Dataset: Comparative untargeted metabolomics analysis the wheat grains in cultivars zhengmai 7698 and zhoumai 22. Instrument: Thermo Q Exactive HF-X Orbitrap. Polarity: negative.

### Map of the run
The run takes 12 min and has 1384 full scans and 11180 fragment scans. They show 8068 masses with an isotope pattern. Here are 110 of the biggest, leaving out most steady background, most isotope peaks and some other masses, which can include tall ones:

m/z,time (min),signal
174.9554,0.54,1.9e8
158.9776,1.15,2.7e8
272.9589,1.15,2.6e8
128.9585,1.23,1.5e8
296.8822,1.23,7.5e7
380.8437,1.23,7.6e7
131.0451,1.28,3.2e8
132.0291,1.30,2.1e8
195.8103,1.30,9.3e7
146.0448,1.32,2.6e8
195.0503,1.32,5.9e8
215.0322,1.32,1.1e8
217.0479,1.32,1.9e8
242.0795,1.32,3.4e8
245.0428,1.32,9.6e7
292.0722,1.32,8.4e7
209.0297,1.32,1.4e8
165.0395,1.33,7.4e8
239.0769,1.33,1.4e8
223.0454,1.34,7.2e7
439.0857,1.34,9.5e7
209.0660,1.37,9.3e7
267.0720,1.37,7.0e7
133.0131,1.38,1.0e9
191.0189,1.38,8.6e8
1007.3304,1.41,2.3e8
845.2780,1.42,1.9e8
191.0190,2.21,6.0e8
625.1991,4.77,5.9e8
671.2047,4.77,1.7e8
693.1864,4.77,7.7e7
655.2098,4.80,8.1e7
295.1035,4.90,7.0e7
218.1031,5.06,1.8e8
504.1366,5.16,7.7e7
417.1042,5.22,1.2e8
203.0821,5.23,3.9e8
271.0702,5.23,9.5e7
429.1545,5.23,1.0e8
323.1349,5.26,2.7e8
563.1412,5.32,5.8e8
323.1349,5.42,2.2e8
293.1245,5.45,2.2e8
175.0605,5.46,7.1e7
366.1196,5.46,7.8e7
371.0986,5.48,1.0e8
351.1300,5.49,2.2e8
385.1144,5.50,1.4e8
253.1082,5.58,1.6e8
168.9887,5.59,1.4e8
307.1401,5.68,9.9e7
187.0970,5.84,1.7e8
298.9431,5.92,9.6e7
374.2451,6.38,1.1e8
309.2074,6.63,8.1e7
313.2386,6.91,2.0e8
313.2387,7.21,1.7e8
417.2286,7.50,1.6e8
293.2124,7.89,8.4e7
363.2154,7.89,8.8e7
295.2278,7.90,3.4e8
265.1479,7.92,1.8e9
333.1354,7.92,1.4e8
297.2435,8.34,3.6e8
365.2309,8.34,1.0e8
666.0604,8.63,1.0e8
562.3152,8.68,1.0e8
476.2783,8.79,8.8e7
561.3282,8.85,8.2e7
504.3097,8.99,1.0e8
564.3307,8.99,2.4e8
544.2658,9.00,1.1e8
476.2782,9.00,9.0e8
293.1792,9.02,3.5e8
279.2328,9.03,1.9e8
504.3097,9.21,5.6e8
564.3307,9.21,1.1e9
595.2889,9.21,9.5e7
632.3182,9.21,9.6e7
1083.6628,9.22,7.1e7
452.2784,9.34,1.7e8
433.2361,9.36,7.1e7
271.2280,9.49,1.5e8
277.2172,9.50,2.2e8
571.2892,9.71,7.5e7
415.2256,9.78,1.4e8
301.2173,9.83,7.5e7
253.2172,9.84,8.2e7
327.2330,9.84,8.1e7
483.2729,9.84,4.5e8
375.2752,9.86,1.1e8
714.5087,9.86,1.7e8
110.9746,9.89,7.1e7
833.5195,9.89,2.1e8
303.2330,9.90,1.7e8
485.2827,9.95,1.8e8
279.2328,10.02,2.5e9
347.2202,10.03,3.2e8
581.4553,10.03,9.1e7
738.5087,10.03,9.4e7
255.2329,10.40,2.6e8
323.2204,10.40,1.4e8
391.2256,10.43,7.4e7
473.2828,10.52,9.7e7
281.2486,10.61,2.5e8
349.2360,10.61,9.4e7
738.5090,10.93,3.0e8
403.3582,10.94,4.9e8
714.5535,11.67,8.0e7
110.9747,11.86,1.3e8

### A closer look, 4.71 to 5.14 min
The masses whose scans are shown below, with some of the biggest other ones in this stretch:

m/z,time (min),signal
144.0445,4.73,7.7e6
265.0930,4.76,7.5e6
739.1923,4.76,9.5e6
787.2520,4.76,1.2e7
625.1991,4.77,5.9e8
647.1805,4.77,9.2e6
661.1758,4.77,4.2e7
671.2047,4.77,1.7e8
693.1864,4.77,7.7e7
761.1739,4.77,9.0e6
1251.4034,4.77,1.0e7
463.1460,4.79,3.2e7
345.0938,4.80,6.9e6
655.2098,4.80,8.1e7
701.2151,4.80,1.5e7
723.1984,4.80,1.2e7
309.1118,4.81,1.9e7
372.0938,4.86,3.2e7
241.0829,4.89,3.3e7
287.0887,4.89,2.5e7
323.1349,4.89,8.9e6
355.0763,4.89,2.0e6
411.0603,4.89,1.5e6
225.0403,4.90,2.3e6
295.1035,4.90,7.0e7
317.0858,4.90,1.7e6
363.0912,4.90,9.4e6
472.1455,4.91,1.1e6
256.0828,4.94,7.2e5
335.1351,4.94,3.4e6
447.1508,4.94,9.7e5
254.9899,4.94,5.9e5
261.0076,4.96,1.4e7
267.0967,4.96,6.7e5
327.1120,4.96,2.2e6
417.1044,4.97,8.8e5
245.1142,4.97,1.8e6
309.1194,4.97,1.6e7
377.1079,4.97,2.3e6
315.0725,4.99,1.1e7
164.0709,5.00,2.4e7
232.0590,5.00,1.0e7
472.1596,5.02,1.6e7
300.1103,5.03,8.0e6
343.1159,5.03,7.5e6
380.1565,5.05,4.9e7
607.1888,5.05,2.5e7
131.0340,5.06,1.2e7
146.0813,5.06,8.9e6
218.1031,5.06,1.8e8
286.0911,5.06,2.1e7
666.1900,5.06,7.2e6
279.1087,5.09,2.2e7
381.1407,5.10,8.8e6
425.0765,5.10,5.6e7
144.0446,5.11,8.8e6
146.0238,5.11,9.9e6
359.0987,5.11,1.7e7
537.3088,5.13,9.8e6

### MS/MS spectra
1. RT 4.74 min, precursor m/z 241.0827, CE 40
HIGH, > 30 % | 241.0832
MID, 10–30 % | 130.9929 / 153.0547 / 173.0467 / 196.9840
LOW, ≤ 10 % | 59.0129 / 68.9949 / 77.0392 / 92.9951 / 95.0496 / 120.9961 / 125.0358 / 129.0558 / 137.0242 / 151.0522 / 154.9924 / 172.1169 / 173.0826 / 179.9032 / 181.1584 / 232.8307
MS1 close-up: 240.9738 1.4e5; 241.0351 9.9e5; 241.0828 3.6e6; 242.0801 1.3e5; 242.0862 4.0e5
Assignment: No annotation.

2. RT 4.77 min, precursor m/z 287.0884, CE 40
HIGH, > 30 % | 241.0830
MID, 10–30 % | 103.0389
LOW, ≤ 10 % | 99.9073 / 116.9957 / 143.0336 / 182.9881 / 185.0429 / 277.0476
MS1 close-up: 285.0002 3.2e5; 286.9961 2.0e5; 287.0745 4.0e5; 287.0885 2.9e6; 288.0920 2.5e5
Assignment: Best ion formula, uncertain: C11H15N2O7-.

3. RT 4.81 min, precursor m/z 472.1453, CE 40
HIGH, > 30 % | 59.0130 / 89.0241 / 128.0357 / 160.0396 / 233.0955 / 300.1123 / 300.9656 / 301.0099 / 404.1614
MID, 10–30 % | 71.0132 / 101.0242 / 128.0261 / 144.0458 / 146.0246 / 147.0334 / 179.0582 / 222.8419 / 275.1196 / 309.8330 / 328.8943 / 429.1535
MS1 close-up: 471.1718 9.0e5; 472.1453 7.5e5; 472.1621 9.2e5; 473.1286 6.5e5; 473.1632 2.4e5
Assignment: No confident match or formula. The spectrum may be mixed.

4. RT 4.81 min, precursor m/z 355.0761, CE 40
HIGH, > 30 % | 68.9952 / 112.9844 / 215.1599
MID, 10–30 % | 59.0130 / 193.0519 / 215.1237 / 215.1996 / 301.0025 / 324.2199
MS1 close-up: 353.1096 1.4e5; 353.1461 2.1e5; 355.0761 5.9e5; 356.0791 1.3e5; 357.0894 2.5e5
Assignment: Comes out with scan 2, and together they fit one molecule, C10H14N2O5, as [M+HCOO]- there and [M+HCOO+HCOONa]- here. From this scan alone: C12H14F3N2O7-; most likely C10H14N2O5 as [M+CF3COO]-. No structure assigned. Another ion of the same compound would help confirm this. Estimated probability 0.91.
Assigned peaks: 59.0130 C2H3O2-; 68.9952 CF3-; 112.9844 C2F3O2-

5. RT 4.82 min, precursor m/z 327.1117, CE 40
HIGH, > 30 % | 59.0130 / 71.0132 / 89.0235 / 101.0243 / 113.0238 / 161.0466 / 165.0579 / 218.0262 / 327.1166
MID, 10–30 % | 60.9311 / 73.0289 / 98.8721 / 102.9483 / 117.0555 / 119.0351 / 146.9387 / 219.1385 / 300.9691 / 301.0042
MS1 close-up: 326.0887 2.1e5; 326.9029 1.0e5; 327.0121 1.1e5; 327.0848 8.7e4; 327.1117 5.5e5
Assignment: Precursor loses C6H10O5 to 165.0579.

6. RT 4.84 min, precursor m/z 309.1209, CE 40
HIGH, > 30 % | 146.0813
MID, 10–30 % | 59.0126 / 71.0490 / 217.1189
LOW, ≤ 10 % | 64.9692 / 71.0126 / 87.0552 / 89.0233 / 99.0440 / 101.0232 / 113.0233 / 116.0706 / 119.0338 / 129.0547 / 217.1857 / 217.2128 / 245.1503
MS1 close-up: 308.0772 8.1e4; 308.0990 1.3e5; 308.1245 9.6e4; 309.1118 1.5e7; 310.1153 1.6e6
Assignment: Ranked ion formulas (unconfirmed): C13H17N4O5- 0.41. The spectrum may be mixed.

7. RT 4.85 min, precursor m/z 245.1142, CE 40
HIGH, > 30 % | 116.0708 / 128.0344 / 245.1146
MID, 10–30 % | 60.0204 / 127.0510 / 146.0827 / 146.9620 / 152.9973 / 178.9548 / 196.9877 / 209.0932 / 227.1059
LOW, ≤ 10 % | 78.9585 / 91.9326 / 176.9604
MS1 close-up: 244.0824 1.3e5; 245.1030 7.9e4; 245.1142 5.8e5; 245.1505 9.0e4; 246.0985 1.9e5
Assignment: Best ion formula, uncertain: C10H17N2O5-. Estimated probability 0.86. Likely class: Carboxylic acids and derivatives. A better scan would help confirm this.
Assigned peaks: 116.0708 C5H10NO2-; 127.0510 C5H7N2O2-; 128.0344 C5H6NO3-; 245.1146 C10H17N2O5- precursor

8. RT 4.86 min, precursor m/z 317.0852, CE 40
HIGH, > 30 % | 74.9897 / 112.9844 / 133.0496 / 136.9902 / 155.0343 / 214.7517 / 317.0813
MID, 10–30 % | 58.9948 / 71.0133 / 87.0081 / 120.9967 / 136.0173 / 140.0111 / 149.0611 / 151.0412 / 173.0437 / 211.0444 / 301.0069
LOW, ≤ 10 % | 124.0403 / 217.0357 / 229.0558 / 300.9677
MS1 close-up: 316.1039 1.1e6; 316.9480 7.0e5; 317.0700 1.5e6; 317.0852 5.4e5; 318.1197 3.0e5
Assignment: Unknown. The spectrum may be mixed.

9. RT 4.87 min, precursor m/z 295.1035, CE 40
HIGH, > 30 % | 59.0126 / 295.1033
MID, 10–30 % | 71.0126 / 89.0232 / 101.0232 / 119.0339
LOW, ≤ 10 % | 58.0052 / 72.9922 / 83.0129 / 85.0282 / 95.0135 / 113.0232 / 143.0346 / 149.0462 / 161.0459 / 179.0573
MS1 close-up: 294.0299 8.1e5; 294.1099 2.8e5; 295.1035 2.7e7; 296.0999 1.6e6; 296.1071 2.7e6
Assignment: C11H19O9-; most likely C11H20O9 as [M-H]-. No structure assigned. Estimated probability 0.99.
Assigned peaks: 59.0126 C2H3O2-; 71.0126 C3H3O2-; 85.0282 C4H5O2-; 89.0232 C3H5O3-; 101.0232 C4H5O3-; 113.0232 C5H5O3-; 119.0339 C4H7O4-; 295.1033 C11H19O9- precursor

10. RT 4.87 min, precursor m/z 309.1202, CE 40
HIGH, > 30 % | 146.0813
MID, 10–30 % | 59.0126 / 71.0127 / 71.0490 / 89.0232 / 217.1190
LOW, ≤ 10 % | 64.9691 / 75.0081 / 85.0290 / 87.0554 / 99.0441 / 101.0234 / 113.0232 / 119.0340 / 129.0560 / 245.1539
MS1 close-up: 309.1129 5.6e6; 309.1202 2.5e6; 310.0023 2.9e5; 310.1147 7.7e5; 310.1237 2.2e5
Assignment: Ranked ion formulas (unconfirmed): C13H17N4O5- 0.43. The spectrum may be mixed.

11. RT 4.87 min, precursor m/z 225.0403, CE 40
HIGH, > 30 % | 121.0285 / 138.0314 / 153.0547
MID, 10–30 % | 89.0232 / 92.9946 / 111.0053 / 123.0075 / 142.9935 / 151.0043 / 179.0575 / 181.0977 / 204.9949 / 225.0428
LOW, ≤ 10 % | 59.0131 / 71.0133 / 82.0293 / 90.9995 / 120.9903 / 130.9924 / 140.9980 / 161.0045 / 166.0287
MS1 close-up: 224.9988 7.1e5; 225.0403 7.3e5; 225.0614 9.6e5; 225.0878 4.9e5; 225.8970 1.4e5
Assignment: The ion is C10H9O6-. Estimated probability 0.99.
Assigned peaks: 59.0131 C2H3O2-; 71.0133 C3H3O2-; 89.0232 C3H5O3-; 121.0285 C7H5O2-; 138.0314 C7H6O3-•; 153.0547 C8H9O3- (loss of C2O3)

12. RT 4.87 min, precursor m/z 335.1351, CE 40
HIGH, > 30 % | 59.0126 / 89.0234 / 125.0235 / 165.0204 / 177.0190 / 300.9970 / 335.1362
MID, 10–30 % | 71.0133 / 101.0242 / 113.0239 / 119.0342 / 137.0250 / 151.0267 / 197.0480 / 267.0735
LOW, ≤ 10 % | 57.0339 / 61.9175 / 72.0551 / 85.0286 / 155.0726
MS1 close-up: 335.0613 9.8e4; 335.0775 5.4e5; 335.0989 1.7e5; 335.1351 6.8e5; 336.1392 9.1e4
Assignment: No confident match or formula. The spectrum may be mixed.

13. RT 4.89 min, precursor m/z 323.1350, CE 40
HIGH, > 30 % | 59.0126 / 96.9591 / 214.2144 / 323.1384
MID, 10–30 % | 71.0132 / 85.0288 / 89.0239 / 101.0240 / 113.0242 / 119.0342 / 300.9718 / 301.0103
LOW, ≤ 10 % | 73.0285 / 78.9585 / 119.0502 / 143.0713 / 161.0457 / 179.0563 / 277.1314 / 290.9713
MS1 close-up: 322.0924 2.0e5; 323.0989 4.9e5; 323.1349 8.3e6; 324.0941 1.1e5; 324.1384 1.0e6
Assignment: Unassigned.

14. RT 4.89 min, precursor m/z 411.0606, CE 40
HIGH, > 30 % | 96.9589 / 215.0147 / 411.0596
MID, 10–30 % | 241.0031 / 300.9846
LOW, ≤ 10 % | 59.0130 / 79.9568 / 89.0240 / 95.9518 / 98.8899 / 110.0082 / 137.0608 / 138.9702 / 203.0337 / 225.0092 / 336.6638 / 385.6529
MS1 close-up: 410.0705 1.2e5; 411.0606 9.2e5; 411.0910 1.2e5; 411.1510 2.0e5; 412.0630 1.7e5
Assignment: Best ion formula, uncertain: C14H19O12S-. A better scan would help confirm this. Estimated probability 0.72.
Assigned peaks: 59.0130 C2H3O2-; 89.0240 C3H5O3-; 96.9589 HO4S-; 137.0608 C8H9O2-; 138.9702 C2H3O5S-; 203.0337 C11H7O4-; 300.9846 C7H9O11S-; 411.0596 C14H19O12S- precursor

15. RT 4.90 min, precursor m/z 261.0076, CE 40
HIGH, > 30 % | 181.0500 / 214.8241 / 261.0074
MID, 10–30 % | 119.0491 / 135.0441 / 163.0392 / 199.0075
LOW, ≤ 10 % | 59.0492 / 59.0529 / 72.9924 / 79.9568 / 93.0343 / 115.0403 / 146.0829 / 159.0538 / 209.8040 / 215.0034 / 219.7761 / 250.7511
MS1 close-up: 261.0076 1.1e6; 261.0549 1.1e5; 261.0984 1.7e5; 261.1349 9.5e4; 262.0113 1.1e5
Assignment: Precursor loses SO3 to 181.0500.

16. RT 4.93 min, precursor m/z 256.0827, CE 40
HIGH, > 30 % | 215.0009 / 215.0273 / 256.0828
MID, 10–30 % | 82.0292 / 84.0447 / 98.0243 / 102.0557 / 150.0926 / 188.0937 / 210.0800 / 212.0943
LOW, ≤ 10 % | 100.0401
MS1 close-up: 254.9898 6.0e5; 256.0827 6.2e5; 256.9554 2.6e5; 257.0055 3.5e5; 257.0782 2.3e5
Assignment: Unknown.

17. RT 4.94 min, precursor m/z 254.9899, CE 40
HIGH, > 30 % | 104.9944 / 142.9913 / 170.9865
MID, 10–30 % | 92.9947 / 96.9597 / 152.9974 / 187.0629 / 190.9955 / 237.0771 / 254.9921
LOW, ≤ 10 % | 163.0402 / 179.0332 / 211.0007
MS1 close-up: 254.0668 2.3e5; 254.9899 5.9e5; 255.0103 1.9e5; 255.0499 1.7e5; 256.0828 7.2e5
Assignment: Best ion formula, uncertain: C6H2F7O3-. Estimated probability 0.89.
Assigned peaks: 92.9947 C3F3-; 104.9944 C4F3-; 142.9913 C4F5-; 152.9974 C2H2F5O2-

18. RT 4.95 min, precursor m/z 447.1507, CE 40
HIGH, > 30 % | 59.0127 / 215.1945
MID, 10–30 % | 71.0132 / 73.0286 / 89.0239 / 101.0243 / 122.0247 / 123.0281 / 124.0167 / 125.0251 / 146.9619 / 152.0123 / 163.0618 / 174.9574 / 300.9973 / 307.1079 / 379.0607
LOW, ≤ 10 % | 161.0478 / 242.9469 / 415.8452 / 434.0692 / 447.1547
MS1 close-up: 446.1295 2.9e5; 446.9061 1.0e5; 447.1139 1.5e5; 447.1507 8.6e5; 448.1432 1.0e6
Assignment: C19H27O12-; most likely C19H28O12 as [M-H]-. No structure assigned.

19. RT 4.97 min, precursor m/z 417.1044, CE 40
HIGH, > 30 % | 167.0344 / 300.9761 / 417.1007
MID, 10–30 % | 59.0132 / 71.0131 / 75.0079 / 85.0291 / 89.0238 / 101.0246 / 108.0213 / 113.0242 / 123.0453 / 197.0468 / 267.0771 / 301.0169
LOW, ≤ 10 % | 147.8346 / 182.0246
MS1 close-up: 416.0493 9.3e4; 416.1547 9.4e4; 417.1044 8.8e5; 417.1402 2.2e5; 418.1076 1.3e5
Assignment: The ion is C17H21O12-. Estimated probability 0.95.
Assigned peaks: 59.0132 C2H3O2-; 71.0131 C3H3O2-; 75.0079 C2H3O3-; 85.0291 C4H5O2-; 89.0238 C3H5O3-; 101.0246 C4H5O3-; 108.0213 C6H4O2-•; 113.0242 C5H5O3-; 123.0453 C7H7O2-; 167.0344 C8H7O4-; 301.0169 C11H9O10-; 417.1007 C17H21O12- precursor

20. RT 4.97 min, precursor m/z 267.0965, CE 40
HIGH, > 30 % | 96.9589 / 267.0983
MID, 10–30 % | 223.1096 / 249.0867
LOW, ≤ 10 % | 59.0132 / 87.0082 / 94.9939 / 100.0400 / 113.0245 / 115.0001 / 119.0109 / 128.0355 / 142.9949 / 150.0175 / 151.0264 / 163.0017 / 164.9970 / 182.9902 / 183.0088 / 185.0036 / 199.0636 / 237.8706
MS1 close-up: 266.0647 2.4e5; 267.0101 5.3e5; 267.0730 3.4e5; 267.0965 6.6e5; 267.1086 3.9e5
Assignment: No annotation. The spectrum may be mixed.

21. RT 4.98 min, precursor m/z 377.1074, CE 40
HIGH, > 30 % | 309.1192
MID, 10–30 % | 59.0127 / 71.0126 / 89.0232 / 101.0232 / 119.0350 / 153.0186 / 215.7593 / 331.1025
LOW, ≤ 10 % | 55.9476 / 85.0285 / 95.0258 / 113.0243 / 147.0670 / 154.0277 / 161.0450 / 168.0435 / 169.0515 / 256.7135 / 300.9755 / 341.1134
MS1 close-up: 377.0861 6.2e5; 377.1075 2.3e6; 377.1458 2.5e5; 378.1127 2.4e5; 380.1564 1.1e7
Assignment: The ion is C15H21O11-. A better scan would help confirm this. Estimated probability 0.93.
Assigned peaks: 59.0127 C2H3O2-; 71.0126 C3H3O2-; 85.0285 C4H5O2-; 89.0232 C3H5O3-; 101.0232 C4H5O3-; 113.0243 C5H5O3-; 119.0350 C4H7O4-; 153.0186 C7H5O4-; 331.1025 C14H19O9- (loss of CH2O2)

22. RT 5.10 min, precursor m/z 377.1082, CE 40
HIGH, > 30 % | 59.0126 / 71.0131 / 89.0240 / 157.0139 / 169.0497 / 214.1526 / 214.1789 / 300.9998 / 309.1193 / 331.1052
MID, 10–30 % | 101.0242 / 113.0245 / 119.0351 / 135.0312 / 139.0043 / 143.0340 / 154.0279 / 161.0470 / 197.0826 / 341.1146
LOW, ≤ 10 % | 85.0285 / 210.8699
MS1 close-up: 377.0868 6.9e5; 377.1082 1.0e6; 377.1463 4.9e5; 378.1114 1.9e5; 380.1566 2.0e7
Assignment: The ion is C15H21O11-. A better scan would help confirm this. The spectrum may be mixed.

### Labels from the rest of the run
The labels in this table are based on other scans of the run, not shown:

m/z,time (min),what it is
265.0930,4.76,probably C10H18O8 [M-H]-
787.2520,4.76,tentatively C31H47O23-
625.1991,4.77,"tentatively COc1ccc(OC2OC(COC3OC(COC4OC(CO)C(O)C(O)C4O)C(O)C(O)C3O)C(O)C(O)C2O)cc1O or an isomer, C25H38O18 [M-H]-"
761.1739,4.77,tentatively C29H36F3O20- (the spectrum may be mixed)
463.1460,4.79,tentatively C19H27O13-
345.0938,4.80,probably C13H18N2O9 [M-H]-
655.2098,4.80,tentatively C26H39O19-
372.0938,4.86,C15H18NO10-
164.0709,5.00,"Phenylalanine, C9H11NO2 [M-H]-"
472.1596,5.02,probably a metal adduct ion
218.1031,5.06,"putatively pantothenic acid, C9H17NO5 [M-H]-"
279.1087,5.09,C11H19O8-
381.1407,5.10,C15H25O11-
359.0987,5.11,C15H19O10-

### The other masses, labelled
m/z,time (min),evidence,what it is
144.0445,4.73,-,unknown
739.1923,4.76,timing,probably [M+CF3COO]- of the molecule that gives 625.1991 (C25H38O18)
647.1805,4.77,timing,probably [M+Na-2H]- of the molecule that gives 625.1991 (C25H38O18)
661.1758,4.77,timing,probably [M+Cl]- of the molecule that gives 625.1991 (C25H38O18)
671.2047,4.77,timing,probably [M+HCOO]- of the molecule that gives 625.1991 (C25H38O18)
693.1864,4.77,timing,probably [M-H+HCOONa]- of the molecule that gives 625.1991 (C25H38O18)
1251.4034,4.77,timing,probably [2M-H]- of the molecule that gives 625.1991 (C25H38O18)
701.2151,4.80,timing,probably [M+HCOO]- of the molecule that gives 655.2098 (tentatively C26H40O19)
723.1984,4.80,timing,probably [M-H+HCOONa]- of the molecule that gives 655.2098 (tentatively C26H40O19)
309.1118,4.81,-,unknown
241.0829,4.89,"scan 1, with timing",probably [M-H]- of the molecule that gives 355.0763 (C10H14N2O5)
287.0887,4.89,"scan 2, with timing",probably [M+HCOO]- of the molecule that gives 355.0763 (C10H14N2O5)
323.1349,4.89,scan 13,unknown
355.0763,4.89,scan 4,probably C10H14N2O5 [M+CF3COO]-
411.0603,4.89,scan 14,tentatively C14H19O12S-
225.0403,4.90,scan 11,C10H9O6-
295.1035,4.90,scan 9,probably C11H20O9 [M-H]-
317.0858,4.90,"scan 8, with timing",probably [M+Na-2H]- of the molecule that gives 295.1035 (C11H20O9)
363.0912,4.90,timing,probably [M-H+HCOONa]- of the molecule that gives 295.1035 (C11H20O9)
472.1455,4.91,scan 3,unknown
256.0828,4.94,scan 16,unknown
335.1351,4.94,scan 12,unknown
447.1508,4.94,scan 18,probably C19H28O12 [M-H]-
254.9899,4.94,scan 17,tentatively C6H2F7O3-
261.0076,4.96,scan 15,unknown
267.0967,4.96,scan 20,unknown
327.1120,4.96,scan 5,unknown
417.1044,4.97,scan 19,C17H21O12-
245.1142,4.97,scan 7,tentatively C10H17N2O5-
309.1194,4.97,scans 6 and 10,unknown
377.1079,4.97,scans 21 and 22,probably C15H21O11-
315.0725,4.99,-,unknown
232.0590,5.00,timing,probably [M-H+HCOONa]- of the molecule that gives 164.0709 (Phenylalanine)
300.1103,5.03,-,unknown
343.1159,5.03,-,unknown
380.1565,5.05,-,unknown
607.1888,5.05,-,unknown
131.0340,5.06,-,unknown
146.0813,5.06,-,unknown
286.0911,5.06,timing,probably [M-H+HCOONa]- of the molecule that gives 218.1031 (putatively pantothenic acid)
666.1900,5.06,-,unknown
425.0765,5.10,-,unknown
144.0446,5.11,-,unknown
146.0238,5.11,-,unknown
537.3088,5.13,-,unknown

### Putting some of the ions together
- At 4.77 min, 7 masses probably come from one molecule, tentatively COc1ccc(OC2OC(COC3OC(COC4OC(CO)C(O)C(O)C4O)C(O)C(O)C3O)C(O)C(O)C2O)cc1O or an isomer (C25H38O18): 625.1991 [M-H]-, 671.2047 [M+HCOO]-, 661.1758 [M+Cl]-, 647.1805 [M+Na-2H]-, 693.1864 [M-H+HCOONa]-, 739.1923 [M+CF3COO]- and 1251.4034 [2M-H]-.
- At 4.80 min, 3 masses probably come from one molecule, C26H40O19: 655.2098 [M-H]-, 701.2151 [M+HCOO]- and 723.1984 [M-H+HCOONa]-.
- At 4.89 min, 3 masses probably come from one molecule, C10H14N2O5: 355.0763 [M+CF3COO]-, 241.0829 [M-H]- and 287.0887 [M+HCOO]-.
- At 4.90 min, 3 masses probably come from one molecule, C11H20O9: 295.1035 [M-H]-, 317.0858 [M+Na-2H]- and 363.0912 [M-H+HCOONa]-.
- At 5.00 min, 2 masses probably come from one molecule, Phenylalanine (C9H11NO2): 164.0709 [M-H]- and 232.0590 [M-H+HCOONa]-.
- At 5.06 min, 2 masses probably come from one molecule, putatively pantothenic acid (C9H17NO5): 218.1031 [M-H]- and 286.0911 [M-H+HCOONa]-.